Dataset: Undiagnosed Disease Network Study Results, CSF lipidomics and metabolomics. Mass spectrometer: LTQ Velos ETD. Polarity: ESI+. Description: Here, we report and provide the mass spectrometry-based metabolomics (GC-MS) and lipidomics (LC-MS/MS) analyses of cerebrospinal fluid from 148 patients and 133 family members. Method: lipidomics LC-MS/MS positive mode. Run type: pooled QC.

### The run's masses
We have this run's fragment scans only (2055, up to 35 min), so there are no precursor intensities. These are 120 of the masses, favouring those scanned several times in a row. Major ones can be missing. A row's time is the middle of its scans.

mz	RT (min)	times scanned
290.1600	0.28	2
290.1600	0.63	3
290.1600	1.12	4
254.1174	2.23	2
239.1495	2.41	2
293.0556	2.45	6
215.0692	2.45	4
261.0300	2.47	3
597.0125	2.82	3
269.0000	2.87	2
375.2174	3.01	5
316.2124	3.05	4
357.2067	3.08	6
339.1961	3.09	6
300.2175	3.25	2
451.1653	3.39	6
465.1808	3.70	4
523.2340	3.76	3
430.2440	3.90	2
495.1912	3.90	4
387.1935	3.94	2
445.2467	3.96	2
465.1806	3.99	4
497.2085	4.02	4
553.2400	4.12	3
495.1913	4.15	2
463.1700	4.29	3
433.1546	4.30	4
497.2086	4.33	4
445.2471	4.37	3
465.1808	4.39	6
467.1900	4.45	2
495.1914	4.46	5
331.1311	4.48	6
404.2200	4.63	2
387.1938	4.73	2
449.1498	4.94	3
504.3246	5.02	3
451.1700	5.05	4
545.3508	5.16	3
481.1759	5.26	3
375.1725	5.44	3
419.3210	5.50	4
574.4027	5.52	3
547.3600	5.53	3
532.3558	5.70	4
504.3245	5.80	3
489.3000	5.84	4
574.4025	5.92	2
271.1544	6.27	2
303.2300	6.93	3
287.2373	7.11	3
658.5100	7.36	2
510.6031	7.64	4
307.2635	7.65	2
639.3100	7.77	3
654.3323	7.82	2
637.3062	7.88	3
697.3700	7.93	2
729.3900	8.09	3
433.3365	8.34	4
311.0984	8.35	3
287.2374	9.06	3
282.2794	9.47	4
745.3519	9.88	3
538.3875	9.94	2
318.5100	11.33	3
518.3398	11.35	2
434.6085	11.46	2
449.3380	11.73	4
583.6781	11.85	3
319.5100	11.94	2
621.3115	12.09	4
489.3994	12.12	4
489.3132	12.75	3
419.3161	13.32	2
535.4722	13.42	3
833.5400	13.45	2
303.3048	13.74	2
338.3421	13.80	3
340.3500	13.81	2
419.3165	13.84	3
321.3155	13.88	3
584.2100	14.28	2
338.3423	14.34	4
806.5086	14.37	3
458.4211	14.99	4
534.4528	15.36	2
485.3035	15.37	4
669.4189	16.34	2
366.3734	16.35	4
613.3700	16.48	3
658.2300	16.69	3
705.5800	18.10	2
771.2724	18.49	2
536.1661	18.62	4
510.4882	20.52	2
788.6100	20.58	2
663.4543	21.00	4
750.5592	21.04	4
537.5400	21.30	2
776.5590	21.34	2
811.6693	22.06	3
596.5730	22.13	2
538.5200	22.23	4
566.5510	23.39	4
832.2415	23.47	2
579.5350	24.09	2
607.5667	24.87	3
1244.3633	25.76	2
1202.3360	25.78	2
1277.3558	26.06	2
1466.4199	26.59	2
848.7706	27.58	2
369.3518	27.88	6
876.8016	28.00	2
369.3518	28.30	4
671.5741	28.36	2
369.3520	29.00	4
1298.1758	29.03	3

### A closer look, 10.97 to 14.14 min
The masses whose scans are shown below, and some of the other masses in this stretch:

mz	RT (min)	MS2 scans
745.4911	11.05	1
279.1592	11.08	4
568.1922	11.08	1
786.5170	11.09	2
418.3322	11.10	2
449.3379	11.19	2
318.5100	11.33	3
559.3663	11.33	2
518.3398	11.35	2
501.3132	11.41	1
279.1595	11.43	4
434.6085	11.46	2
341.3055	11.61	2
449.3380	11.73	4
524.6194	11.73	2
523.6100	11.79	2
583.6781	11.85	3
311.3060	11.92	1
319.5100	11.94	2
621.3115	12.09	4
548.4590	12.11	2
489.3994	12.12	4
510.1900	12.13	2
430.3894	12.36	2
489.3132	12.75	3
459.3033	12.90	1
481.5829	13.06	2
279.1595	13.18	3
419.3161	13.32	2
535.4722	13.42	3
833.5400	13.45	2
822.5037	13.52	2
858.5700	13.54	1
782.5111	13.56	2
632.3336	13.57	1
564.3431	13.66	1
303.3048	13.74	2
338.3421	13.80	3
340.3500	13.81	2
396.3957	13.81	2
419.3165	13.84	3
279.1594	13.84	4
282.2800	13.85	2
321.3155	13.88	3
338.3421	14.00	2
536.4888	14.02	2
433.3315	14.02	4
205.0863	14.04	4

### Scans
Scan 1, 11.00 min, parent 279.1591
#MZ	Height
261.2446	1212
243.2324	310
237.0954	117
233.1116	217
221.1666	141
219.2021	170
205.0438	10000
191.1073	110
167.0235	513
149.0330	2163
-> Composition C16H23O4+; not identified further. This scan alone may not settle the call. Much of the strong signal is not assigned to this ion.

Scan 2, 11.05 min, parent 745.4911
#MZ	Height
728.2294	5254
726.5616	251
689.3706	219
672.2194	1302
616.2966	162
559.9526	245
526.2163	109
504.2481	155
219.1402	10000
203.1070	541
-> Ion formula probably C44H65N4O6+. Another ion of the same compound would help confirm this. Much of the strong signal is not assigned to this ion.

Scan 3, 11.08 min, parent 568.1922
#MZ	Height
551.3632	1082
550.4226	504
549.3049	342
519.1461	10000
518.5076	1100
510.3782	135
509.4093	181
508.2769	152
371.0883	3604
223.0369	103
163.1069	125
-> Likely siloxane background ion. This scan alone may not settle the call. Estimated probability 0.93.

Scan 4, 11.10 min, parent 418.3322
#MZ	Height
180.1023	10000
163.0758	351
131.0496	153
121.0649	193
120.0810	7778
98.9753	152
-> Ion C26H44NO3+, likely [M+H]+ of C26H43NO3; structure open. Estimated probability 0.98.
Ranked candidates for C26H43NO3 [M+H]+:
methyl (2S)-2-(hexadecanoylamino)-3-phenylpropanoate, CCCCCCCCCCCCCCCC(=O)NC(Cc1ccccc1)C(=O)OC (in silico), p=0.24
not listed, p=0.76

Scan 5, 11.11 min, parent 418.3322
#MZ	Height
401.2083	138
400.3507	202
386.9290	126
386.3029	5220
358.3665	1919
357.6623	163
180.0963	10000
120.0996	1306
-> Composition C26H44NO3+; not identified further. This scan alone may not settle the call. Much of the strong signal is not assigned to this ion.

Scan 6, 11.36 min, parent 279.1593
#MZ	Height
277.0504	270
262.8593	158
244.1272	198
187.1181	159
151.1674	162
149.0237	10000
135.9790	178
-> Ion C16H23O4+, likely [M+H]+ of C16H22O4; structure open. Estimated probability 0.91.
Ranked candidates for C16H22O4 [M+H]+:
Dibutyl phthalate, CCCCOC(=O)c1ccccc1C(=O)OCCCC, p=0.35
Diisobutyl phthalate, CC(C)COC(=O)c1ccccc1C(=O)OCC(C)C, p=0.08
Octyl hydrogen phthalate, CCCCCCCCOC(=O)c1ccccc1C(=O)O, p=0.07
2-Methyl butyl propyl phthalate, CCCOC(=O)c1ccccc1C(=O)OCC(C)CC, p=0.03
not listed, p=0.47

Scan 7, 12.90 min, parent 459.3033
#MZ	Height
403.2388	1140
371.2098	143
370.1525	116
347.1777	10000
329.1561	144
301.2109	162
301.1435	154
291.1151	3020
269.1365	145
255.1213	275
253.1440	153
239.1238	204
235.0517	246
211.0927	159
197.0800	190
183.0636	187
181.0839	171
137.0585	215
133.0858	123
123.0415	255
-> Ion C28H44O3P+, likely [M+H]+ of C28H43O3P; structure open. Estimated probability 0.90.
Ranked candidates for C28H43O3P [M+H]+:
bis(2,4-ditert-butylphenyl) hydrogen phosphite, CC(C)(C)c1ccc(OP(O)Oc2ccc(C(C)(C)C)cc2C(C)(C)C)c(C(C)(C)C)c1, p=0.47
bis(3,4-ditert-butylphenyl) hydrogen phosphite, CC(C)(C)c1ccc(OP(O)Oc2ccc(C(C)(C)C)c(C(C)(C)C)c2)cc1C(C)(C)C, p=0.04
bis(2,6-ditert-butylphenyl) hydrogen phosphite, CC(C)(C)c1cccc(C(C)(C)C)c1OP(O)Oc1c(C(C)(C)C)cccc1C(C)(C)C, p=0.04
not listed, p=0.45

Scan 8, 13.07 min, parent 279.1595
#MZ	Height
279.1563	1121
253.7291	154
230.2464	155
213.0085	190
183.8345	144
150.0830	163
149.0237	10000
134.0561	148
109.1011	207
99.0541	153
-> Tentatively Dibutyl phthalate, CCCCOC(=O)c1ccccc1C(=O)OCCCC or a related isomer (C16H22O4, [M+H]+). Estimated probability 0.52. Class: Benzene and substituted derivatives.

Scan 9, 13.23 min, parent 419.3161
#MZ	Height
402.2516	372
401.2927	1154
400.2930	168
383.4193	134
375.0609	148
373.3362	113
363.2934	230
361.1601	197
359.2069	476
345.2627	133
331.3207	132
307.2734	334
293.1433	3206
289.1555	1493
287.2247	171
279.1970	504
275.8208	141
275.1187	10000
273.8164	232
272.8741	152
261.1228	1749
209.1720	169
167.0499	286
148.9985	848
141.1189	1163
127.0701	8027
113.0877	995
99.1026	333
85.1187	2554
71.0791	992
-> Composition C26H43O4+; not identified further. This scan alone may not settle the call. Much of the strong signal is not assigned to this ion.

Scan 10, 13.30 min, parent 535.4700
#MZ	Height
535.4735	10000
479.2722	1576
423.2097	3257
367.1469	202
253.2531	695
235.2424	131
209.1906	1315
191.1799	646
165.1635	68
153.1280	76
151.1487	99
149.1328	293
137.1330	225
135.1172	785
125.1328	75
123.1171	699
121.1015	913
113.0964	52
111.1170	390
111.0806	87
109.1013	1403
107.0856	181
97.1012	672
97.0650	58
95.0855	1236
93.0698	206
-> Ion formula probably C34H63O4+. This scan alone may not settle the call. Estimated probability 0.79.

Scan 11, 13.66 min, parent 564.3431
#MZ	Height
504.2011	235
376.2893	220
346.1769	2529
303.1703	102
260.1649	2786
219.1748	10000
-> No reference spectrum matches. Formula candidates: C33H46N3O5+ 0.44.

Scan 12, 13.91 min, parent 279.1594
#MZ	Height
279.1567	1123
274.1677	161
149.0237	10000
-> Ion C16H23O4+, likely [M+H]+ of C16H22O4; structure open. This scan alone may not settle the call. Estimated probability 0.83.

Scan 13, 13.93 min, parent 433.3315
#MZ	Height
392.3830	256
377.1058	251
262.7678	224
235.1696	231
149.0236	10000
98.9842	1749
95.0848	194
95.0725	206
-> Ion formula probably C27H45O4+. Estimated probability 0.58.
Ranked candidates for C27H44O4 [M+H]+:
2-O-decyl 1-O-nonyl benzene-1,2-dicarboxylate, CCCCCCCCCCOC(=O)c1ccccc1C(=O)OCCCCCCCCC, p=0.16
not listed, p=0.84

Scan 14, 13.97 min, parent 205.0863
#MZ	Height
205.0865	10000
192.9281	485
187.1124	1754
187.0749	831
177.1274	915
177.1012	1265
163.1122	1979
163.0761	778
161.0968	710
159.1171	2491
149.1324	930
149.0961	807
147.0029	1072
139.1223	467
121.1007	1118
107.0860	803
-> Composition C12H13O3+; not identified further. This scan alone may not settle the call.

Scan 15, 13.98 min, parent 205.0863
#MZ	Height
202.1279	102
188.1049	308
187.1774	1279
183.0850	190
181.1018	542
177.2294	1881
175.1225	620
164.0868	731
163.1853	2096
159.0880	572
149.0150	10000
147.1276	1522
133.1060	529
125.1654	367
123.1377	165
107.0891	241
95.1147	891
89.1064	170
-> Composition C12H13O3+; not identified further. This scan alone may not settle the call. Much of the strong signal is not assigned to this ion.

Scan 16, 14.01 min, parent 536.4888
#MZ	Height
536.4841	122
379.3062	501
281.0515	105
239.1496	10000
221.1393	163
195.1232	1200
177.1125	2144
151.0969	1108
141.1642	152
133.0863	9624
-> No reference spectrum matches. No confident formula. Low-mass fragments fit 151.0969 C6H15O4+, 133.0863 C6H13O3+. Commonly read as 133.0863 (polyethylene glycol unit), though other structures fit.

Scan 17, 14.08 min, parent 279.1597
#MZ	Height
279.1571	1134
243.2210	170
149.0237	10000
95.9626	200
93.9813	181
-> Ion C16H23O4+, likely [M+H]+ of C16H22O4; structure open. Estimated probability 0.78.
Ranked candidates for C16H22O4 [M+H]+:
Dibutyl phthalate, CCCCOC(=O)c1ccccc1C(=O)OCCCC, p=0.30
Octyl hydrogen phthalate, CCCCCCCCOC(=O)c1ccccc1C(=O)O, p=0.05
Diisobutyl phthalate, CC(C)COC(=O)c1ccccc1C(=O)OCC(C)C, p=0.04
not listed, p=0.61

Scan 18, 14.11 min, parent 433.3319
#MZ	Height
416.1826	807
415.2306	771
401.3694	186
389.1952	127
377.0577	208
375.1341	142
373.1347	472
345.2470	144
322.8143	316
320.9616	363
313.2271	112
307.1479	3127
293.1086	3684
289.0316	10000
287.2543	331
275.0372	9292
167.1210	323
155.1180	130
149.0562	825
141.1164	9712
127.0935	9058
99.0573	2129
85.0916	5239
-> Ion formula probably C27H45O4+. This scan alone may not settle the call. Much of the strong signal is not assigned to this ion.

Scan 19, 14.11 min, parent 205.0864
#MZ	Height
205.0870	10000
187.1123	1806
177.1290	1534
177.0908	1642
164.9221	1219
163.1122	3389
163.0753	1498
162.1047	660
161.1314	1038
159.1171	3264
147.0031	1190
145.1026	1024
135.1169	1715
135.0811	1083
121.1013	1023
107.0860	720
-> Ion formula probably C12H13O3+. This scan alone may not settle the call.

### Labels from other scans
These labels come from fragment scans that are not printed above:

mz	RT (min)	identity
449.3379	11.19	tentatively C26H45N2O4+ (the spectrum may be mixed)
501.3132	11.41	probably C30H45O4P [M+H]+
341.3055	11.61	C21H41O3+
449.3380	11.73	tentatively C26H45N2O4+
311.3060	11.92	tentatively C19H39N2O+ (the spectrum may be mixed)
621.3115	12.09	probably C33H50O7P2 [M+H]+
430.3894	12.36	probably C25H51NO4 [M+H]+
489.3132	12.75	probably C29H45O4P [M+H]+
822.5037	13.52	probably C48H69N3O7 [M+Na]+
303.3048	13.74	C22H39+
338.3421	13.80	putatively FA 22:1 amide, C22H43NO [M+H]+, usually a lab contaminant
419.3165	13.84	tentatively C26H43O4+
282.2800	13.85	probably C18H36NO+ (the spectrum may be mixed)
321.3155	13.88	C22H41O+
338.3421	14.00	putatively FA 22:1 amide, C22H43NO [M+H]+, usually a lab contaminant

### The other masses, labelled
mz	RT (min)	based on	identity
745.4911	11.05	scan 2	tentatively C44H65N4O6+ (the spectrum may be mixed)
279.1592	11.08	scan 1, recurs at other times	probably C16H23O4+ (the spectrum may be mixed) (perhaps background, or a peak's tail)
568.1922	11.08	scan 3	probably a siloxane background ion
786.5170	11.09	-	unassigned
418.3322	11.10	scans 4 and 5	probably C26H43NO3 [M+H]+
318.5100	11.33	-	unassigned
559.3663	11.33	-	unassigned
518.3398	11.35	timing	probably [M+NH4]+ of the molecule that gives 501.3132 (C30H45O4P)
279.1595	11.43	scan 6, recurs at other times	probably C16H22O4 [M+H]+ (perhaps background, or a peak's tail)
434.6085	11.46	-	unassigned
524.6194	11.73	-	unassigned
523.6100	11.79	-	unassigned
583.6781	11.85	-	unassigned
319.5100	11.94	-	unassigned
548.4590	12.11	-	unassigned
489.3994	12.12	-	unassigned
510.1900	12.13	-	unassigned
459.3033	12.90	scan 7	probably C28H43O3P [M+H]+
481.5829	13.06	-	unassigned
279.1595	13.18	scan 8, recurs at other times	tentatively Dibutyl phthalate or an isomer, C16H22O4 [M+H]+, usually a lab contaminant (perhaps background, or a peak's tail)
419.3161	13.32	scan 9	probably C26H43O4+ (the spectrum may be mixed)
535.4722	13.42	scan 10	tentatively C34H63O4+
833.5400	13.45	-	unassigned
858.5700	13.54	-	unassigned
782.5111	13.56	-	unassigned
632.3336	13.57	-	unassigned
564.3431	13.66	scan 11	unassigned
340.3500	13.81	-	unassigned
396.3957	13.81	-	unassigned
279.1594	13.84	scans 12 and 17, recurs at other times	probably C16H22O4 [M+H]+ (perhaps background, or a peak's tail)
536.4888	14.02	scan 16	unassigned
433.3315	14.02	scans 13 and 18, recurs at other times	tentatively C27H45O4+ (perhaps background, or a peak's tail)
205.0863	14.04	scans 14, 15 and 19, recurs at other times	probably C12H13O3+ (perhaps background, or a peak's tail)

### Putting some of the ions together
- At 11.41 min, 2 masses probably come from one molecule, C30H45O4P: 501.3132 [M+H]+ and 518.3398 [M+NH4]+.